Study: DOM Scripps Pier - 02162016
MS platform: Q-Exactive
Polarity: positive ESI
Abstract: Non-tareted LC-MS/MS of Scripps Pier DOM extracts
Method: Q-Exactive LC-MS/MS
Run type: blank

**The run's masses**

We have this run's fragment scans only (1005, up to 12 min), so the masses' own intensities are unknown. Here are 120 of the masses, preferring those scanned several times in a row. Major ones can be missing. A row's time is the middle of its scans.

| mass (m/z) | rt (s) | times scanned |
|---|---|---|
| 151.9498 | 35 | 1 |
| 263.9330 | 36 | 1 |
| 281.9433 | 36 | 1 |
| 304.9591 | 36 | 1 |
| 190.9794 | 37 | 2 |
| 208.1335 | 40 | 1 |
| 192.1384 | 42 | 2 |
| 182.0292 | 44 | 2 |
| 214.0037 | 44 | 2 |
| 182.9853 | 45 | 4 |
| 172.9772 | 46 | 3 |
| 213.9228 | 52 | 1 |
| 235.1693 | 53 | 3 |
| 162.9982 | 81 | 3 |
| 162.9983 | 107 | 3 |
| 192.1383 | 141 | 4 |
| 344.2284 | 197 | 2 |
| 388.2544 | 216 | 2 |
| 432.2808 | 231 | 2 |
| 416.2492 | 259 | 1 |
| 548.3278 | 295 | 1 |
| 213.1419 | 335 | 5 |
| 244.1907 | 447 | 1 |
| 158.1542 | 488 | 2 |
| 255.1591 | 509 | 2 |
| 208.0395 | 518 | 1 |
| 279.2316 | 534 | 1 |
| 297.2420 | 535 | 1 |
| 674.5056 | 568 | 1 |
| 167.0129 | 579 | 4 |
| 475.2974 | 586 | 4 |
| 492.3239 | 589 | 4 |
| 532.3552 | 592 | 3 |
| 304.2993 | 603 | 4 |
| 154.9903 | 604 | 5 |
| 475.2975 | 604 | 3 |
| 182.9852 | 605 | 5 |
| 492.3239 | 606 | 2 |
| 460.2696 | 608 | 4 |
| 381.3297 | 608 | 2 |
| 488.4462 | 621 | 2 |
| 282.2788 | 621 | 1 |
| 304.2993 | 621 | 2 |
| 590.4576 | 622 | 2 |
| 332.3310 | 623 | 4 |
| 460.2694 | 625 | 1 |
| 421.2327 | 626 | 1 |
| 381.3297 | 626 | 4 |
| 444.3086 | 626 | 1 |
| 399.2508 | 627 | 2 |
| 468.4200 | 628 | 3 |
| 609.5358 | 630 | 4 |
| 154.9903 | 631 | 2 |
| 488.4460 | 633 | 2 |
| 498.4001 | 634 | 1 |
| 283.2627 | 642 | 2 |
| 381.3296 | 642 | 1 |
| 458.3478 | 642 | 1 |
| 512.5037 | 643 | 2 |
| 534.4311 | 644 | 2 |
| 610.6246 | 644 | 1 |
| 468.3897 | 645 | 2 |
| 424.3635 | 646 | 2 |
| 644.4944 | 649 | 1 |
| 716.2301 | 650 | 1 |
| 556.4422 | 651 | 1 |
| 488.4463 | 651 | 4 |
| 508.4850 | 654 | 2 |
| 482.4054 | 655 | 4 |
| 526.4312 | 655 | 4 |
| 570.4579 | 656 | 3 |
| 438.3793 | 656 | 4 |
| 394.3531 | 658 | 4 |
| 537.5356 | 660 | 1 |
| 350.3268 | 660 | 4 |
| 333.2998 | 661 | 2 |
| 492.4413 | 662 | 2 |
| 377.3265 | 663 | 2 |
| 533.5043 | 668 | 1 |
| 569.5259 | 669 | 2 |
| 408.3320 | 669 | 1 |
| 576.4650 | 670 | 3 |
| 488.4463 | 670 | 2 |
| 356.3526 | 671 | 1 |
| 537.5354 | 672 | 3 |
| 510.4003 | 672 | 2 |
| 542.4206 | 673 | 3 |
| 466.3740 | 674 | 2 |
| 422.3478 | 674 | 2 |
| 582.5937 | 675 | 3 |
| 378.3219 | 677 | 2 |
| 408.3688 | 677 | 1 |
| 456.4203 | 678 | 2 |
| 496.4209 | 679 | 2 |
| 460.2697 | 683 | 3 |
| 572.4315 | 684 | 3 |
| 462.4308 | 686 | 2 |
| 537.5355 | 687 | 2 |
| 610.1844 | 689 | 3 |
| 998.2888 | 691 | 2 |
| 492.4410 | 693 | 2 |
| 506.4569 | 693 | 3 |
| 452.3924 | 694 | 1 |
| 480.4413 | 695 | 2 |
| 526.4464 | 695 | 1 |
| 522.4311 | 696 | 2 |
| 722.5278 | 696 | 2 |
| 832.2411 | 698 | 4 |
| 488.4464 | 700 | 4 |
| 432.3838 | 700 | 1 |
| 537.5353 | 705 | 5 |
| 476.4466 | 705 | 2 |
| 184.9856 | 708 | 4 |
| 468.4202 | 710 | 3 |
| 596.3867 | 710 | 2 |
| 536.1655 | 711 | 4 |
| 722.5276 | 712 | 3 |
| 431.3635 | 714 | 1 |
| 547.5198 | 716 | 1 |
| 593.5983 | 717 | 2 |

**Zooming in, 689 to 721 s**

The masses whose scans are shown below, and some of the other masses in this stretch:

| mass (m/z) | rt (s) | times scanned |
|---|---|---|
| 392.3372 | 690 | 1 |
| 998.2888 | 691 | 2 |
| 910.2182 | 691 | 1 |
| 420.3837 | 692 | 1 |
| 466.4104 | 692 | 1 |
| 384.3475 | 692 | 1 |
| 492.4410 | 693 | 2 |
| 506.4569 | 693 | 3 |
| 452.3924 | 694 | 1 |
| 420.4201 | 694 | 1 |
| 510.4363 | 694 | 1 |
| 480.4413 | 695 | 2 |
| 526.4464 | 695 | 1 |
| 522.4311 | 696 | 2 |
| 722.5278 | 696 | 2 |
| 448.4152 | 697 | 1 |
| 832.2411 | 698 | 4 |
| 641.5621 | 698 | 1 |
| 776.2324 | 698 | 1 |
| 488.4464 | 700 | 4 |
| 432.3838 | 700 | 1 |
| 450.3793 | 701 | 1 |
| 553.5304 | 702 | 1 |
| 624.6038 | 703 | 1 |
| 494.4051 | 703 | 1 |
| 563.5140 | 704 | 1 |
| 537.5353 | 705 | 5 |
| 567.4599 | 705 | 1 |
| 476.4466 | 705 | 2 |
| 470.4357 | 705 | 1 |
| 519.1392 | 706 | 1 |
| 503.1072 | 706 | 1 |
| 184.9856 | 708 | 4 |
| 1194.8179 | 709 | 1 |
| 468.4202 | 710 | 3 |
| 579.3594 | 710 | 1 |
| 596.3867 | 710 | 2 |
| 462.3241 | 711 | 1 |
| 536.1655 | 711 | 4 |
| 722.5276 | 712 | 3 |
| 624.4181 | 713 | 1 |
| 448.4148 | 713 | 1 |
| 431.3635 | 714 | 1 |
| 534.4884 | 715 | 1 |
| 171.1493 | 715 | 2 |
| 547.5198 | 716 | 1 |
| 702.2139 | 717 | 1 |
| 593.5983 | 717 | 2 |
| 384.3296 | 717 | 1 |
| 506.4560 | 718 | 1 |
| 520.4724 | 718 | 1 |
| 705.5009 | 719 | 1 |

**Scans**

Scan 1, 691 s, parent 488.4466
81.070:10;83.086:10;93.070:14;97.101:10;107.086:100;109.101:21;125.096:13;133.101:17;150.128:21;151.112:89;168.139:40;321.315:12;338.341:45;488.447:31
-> The ion is C32H58NO2+. Estimated probability 0.93.
Peak assignments: 81.070 C6H9+ | 83.086 C6H11+ | 93.070 C7H9+ | 97.101 C7H13+ | 107.086 C8H11+ | 109.101 C8H13+ | 125.096 C8H13O+ | 133.101 C10H13+ | 150.128 C10H16N+ | 151.112 C10H15O+ | 168.139 C10H18NO+ | 321.315 C22H41O+ (C10H17NO lost) | 338.341 C22H44NO+ (C10H14O lost) | 488.447 precursor

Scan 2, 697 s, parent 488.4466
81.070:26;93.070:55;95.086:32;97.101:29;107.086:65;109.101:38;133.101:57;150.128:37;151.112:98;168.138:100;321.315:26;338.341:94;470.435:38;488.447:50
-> The ion is C32H58NO2+. Estimated probability 0.95.
Peak assignments: 81.070 C6H9+ | 93.070 C7H9+ | 95.086 C7H11+ | 97.101 C7H13+ | 107.086 C8H11+ | 109.101 C8H13+ | 133.101 C10H13+ | 150.128 C10H16N+ | 151.112 C10H15O+ | 168.138 C10H18NO+ | 321.315 C22H41O+ (C10H17NO lost) | 338.341 C22H44NO+ (C10H14O lost) | 470.435 C32H56NO+ (H2O lost) | 488.447 precursor

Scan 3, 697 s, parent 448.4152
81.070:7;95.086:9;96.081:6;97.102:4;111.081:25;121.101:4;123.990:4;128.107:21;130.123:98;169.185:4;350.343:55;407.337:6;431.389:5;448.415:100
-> Tentative composition C29H54NO2+. Estimated probability 0.60.
Peak assignments: 81.070 C6H9+ | 95.086 C7H11+ | 96.081 C6H10N+ | 97.102 C7H13+ | 111.081 C7H11O+ | 121.101 C9H13+ | 128.107 C7H14NO+ | 130.123 C7H16NO+ | 350.343 C23H44NO+ (C6H10O lost) | 431.389 C29H51O2+ (NH3 lost) | 448.415 precursor

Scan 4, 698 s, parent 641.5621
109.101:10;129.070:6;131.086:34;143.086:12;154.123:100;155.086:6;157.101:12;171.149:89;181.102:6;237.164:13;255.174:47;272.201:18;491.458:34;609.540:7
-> Tentative formulas, best first: C41H73N2O3+, score 0.27. By mass alone: 157.101 C12H13+, 155.086 C12H11+, 143.086 C11H11+, 131.086 C10H11+, 129.070 C10H9+, 109.101 C8H13+.

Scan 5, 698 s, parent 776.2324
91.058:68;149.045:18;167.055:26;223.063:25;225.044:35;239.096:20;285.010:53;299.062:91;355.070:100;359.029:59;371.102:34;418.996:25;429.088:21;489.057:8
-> Likely siloxane background ion. Estimated probability 0.95.

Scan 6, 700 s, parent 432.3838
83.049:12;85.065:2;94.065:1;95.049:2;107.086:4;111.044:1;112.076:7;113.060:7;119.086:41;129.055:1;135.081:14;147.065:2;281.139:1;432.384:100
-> Tentative composition C28H50NO2+. Estimated probability 0.52.
Peak assignments: 83.049 C5H7O+ | 85.065 C5H9O+ | 107.086 C8H11+ | 112.076 C6H10NO+ | 113.060 C6H9O2+ | 119.086 C9H11+ | 135.081 C9H11O+ | 432.384 precursor

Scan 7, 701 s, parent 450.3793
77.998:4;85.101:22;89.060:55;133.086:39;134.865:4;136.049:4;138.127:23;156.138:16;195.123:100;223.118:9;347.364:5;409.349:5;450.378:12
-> The ion is C24H52NO6+. Estimated probability 0.99.
Peak assignments: 85.101 C6H13+ | 156.138 C9H18NO+ | 195.123 C8H19O5+ | 223.118 C9H19O6+ | 450.378 precursor

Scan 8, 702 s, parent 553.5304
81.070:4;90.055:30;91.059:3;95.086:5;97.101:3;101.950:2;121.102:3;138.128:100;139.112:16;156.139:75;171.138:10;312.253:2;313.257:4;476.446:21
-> Tentative formulas, best first: C34H69N2O3+, score 0.79. The first would be C34H68N2O3 as [M+H]+. If C34H69N2O3+: peaks explained: 476.446 C31H58NO2+, 171.138 C10H19O2+, 156.139 C9H18NO+, 139.112 C9H15O+, 138.128 C9H16N+, 95.086 C7H11+, 90.055 C3H8NO2+, 81.070 C6H9+.

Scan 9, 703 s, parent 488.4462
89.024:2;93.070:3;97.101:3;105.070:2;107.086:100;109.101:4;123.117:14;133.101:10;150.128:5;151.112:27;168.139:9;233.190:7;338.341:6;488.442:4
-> The ion is C32H58NO2+. Estimated probability 0.95.
Peak assignments: 107.086 C8H11+ | 109.101 C8H13+ | 123.117 C9H15+ | 133.101 C10H13+ | 150.128 C10H16N+ | 151.112 C10H15O+ | 168.139 C10H18NO+ | 233.190 C16H25O+ | 338.341 C22H44NO+ (C10H14O lost) | 488.442 precursor

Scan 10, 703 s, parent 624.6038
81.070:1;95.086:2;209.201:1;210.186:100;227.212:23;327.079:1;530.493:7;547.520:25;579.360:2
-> Tentative composition C38H78N3O3+. This ion alone may not settle the call. Estimated probability 0.57.
Peak assignments: 210.186 C13H24NO+ | 227.212 C13H27N2O+ | 547.520 C35H67N2O2+

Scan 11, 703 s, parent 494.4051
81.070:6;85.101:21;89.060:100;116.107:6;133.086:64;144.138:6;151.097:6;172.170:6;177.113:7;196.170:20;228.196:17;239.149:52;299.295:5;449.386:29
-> The ion is C26H56NO7+. Estimated probability 1.00.
Peak assignments: 81.070 C6H9+ | 85.101 C6H13+ | 151.097 C6H15O4+ | 172.170 C10H22NO+ | 196.170 C12H22NO+ | 228.196 C13H26NO2+ | 239.149 C10H23O6+ | 299.295 C19H39O2+ (C7H17NO5 lost) | 449.386 C25H53O6+ (CH3NO lost)

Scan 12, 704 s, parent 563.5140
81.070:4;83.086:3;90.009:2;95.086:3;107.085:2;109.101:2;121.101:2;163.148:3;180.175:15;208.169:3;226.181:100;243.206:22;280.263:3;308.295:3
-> Tentative composition C35H67N2O3+. Estimated probability 0.65.
Peak assignments: 180.175 C12H22N+ | 226.181 C13H24NO2+ | 243.206 C13H27N2O2+
Chance of each structure for C35H66N2O3 [M+H]+: 18% CCCCCCCCC=CCCCCCCCCCCCC(=O)NC(=O)CCCCCCCCCCCC(N)=O (in silico) | 82% something else

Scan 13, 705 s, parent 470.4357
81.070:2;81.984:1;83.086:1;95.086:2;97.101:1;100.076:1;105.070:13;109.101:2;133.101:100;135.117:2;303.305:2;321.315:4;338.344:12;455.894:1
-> Tentative composition C32H56NO+. Estimated probability 0.61.
Peak assignments: 105.070 C8H9+ | 133.101 C10H13+ | 321.315 C22H41O+ (C10H15N lost) | 338.344 C22H44NO+ (C10H12 lost)

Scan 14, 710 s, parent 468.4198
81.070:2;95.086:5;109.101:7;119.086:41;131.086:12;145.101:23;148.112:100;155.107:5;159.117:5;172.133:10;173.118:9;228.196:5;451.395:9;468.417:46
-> Tentative formulas, best first: C32H54NO+, score 0.79. The first would be C32H53NO as [M+H]+. If C32H54NO+: peaks explained: 451.395 C32H51O+, 159.117 C12H15+, 148.112 C10H14N+, 145.101 C11H13+, 131.086 C10H11+, 119.086 C9H11+, 109.101 C8H13+, 95.086 C7H11+.

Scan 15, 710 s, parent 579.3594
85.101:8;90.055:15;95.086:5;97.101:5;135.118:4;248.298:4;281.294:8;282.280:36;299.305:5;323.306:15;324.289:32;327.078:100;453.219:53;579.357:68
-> C36H52O4P+; most likely C36H51O4P as [M+H]+. No structure assigned. Estimated probability 0.90. Class: Organic phosphoric acids and derivatives. This scan alone may not settle the call.
Peak assignments: 85.101 C6H13+ | 95.086 C7H11+ | 97.101 C7H13+ | 327.078 C18H16O4P+ | 453.219 C27H34O4P+ (C9H18 lost) | 579.357 precursor

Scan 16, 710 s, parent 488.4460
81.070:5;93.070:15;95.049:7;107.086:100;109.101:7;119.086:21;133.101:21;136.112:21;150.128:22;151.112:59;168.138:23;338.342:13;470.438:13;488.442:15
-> The ion is C32H58NO2+. Estimated probability 0.95.
Peak assignments: 81.070 C6H9+ | 93.070 C7H9+ | 95.049 C6H7O+ | 107.086 C8H11+ | 109.101 C8H13+ | 119.086 C9H11+ | 133.101 C10H13+ | 136.112 C9H14N+ | 150.128 C10H16N+ | 151.112 C10H15O+ | 168.138 C10H18NO+ | 338.342 C22H44NO+ (C10H14O lost) | 470.438 C32H56NO+ (H2O lost) | 488.442 precursor

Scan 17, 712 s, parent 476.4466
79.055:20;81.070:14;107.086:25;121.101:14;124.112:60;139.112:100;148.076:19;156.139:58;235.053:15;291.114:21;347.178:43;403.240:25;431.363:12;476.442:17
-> Tentative formulas, best first: C31H58NO2+, score 0.24. By mass alone: 124.112 C8H14N+, 121.101 C9H13+, 107.086 C8H11+, 81.070 C6H9+, 79.055 C6H7+.

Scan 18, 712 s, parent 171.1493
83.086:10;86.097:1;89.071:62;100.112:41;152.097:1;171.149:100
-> C9H19N2O+; most likely C9H18N2O as [M+H]+. No structure assigned. Estimated probability 0.98.
Peak assignments: 83.086 C6H11+ (C3H8N2O lost) | 89.071 C3H9N2O+ (C6H10 lost) | 100.112 C6H14N+ (C3H5NO lost) | 171.149 precursor
Chance of each structure for C9H18N2O [M+H]+: 24% 1-Cyclohexyl-3-ethylurea, CCNC(=O)NC1CCCCC1 | 7% 2-amino-N-cyclohexylpropanamide, CC(N)C(=O)NC1CCCCC1 | 69% something else

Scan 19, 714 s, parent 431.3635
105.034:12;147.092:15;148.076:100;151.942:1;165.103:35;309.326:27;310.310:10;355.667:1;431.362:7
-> C27H47N2O2+; most likely C27H46N2O2 as [M+H]+. No structure assigned. Estimated probability 1.00. Class: Benzene and substituted derivatives.
Peak assignments: 105.034 C7H5O+ | 147.092 C9H11N2+ | 148.076 C9H10NO+ | 165.103 C9H13N2O+ | 309.326 C20H41N2+ (C7H6O2 lost) | 310.310 C20H40NO+ (C7H7NO lost) | 431.362 precursor

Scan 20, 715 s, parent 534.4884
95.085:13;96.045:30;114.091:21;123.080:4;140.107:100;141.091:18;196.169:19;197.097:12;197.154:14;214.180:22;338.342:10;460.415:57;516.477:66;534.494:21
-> The ion is C34H64NO3+. Estimated probability 0.90.
Peak assignments: 95.085 C7H11+ | 96.045 C5H6NO+ | 114.091 C6H12NO+ | 123.080 C8H11O+ | 140.107 C8H14NO+ | 141.091 C8H13O2+ | 196.169 C12H22NO+ | 197.154 C12H21O2+ | 214.180 C12H24NO2+ | 338.342 C22H44NO+ (C12H20O2 lost) | 460.415 C30H54NO2+ (C4H10O lost) | 516.477 C34H62NO2+ (H2O lost) | 534.494 precursor

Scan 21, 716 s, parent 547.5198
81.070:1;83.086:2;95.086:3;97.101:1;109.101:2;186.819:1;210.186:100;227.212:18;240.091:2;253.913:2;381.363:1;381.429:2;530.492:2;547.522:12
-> Formula only (level 4): C35H66N2O2, [M+H]+.
Peak assignments: 210.186 C13H24NO+ | 227.212 C13H27N2O+ | 547.522 precursor

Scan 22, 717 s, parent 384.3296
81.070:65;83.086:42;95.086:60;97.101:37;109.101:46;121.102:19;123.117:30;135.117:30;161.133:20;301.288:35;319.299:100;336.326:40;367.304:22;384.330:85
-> C23H46NOS+; most likely C23H45NOS as [M+H]+. No structure assigned. Estimated probability 0.84.
Peak assignments: 81.070 C6H9+ | 83.086 C6H11+ | 95.086 C7H11+ | 97.101 C7H13+ | 109.101 C8H13+ | 121.102 C9H13+ | 123.117 C9H15+ | 135.117 C10H15+ | 161.133 C12H17+ | 301.288 C22H37+ | 319.299 C22H39O+ | 336.326 C22H42NO+ (CH4S lost) | 367.304 C23H43OS+ (NH3 lost) | 384.330 precursor

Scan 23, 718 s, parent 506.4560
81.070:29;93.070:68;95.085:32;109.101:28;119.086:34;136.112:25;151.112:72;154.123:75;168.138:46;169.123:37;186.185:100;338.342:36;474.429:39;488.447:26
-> C32H60NO3+; most likely C32H59NO3 as [M+H]+. No structure assigned. Estimated probability 0.80.
Peak assignments: 81.070 C6H9+ | 93.070 C7H9+ | 95.085 C7H11+ | 109.101 C8H13+ | 119.086 C9H11+ | 136.112 C9H14N+ | 151.112 C10H15O+ | 154.123 C9H16NO+ | 168.138 C10H18NO+ | 169.123 C10H17O2+ | 186.185 C11H24NO+ | 338.342 C22H44NO+ (C10H16O2 lost) | 474.429 C31H56NO2+ (CH4O lost) | 488.447 C32H58NO2+ (H2O lost)

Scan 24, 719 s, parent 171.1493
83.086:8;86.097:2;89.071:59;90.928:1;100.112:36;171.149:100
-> C9H19N2O+; most likely C9H18N2O as [M+H]+. No structure assigned. Estimated probability 0.98.
Peak assignments: 83.086 C6H11+ (C3H8N2O lost) | 89.071 C3H9N2O+ (C6H10 lost) | 100.112 C6H14N+ (C3H5NO lost) | 171.149 precursor
Chance of each structure for C9H18N2O [M+H]+: 24% 1-Cyclohexyl-3-ethylurea, CCNC(=O)NC1CCCCC1 | 7% 2-amino-N-cyclohexylpropanamide, CC(N)C(=O)NC1CCCCC1 | 69% something else

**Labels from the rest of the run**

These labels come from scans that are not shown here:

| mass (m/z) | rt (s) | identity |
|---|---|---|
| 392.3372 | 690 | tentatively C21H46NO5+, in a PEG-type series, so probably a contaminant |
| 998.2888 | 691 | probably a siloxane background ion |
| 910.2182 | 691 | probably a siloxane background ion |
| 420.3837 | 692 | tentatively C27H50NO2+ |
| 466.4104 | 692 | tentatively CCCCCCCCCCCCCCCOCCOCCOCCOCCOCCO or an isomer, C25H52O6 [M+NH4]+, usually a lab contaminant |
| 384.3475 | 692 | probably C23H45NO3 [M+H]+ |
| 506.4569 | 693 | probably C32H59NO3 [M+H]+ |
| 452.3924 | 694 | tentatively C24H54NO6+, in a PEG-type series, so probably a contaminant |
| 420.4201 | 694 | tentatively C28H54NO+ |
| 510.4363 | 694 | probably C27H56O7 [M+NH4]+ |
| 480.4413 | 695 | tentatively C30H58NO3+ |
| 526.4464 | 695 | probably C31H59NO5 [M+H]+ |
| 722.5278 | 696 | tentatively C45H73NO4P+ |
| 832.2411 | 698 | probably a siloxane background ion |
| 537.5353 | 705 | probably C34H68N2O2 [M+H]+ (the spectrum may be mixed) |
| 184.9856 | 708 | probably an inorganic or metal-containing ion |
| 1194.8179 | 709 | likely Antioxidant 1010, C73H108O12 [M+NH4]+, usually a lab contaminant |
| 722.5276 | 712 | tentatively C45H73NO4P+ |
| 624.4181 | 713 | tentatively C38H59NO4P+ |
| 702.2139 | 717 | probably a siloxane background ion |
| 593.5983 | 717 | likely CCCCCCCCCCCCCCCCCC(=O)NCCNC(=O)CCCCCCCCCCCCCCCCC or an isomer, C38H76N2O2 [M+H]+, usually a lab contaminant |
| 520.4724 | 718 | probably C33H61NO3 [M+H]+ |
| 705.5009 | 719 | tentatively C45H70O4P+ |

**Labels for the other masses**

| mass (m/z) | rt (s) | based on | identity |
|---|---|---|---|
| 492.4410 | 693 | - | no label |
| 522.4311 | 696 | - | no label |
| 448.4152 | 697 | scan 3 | tentatively C29H54NO2+ |
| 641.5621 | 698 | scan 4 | no label |
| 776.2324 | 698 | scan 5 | probably a siloxane background ion |
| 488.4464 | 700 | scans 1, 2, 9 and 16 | C32H58NO2+ |
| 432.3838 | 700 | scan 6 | tentatively C28H50NO2+ |
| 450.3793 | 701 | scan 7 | C24H52NO6+ |
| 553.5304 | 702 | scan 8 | no label |
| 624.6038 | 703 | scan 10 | tentatively C38H78N3O3+ |
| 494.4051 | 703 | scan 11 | C26H56NO7+ |
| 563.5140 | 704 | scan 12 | tentatively C35H67N2O3+ |
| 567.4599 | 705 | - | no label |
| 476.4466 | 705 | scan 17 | no label |
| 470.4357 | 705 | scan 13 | tentatively C32H56NO+ |
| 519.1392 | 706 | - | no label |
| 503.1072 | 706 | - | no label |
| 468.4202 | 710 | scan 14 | no label |
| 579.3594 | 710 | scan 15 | probably C36H51O4P [M+H]+ |
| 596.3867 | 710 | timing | probably [M+NH4]+ of the molecule that gives 579.3594 (C36H51O4P) |
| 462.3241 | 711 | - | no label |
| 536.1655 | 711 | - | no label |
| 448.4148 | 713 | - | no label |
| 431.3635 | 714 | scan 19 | probably C27H46N2O2 [M+H]+ |
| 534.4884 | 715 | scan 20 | C34H64NO3+ |
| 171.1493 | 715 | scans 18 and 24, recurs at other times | probably C9H18N2O [M+H]+ (perhaps background, or a peak's tail) |
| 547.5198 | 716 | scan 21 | probably C35H66N2O2 [M+H]+ |
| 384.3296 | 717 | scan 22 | probably C23H45NOS [M+H]+ |
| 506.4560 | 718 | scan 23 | probably C32H59NO3 [M+H]+ |

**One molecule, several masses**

- At 710 s, 2 masses probably come from one molecule, C36H51O4P: 579.3594 [M+H]+ and 596.3867 [M+NH4]+.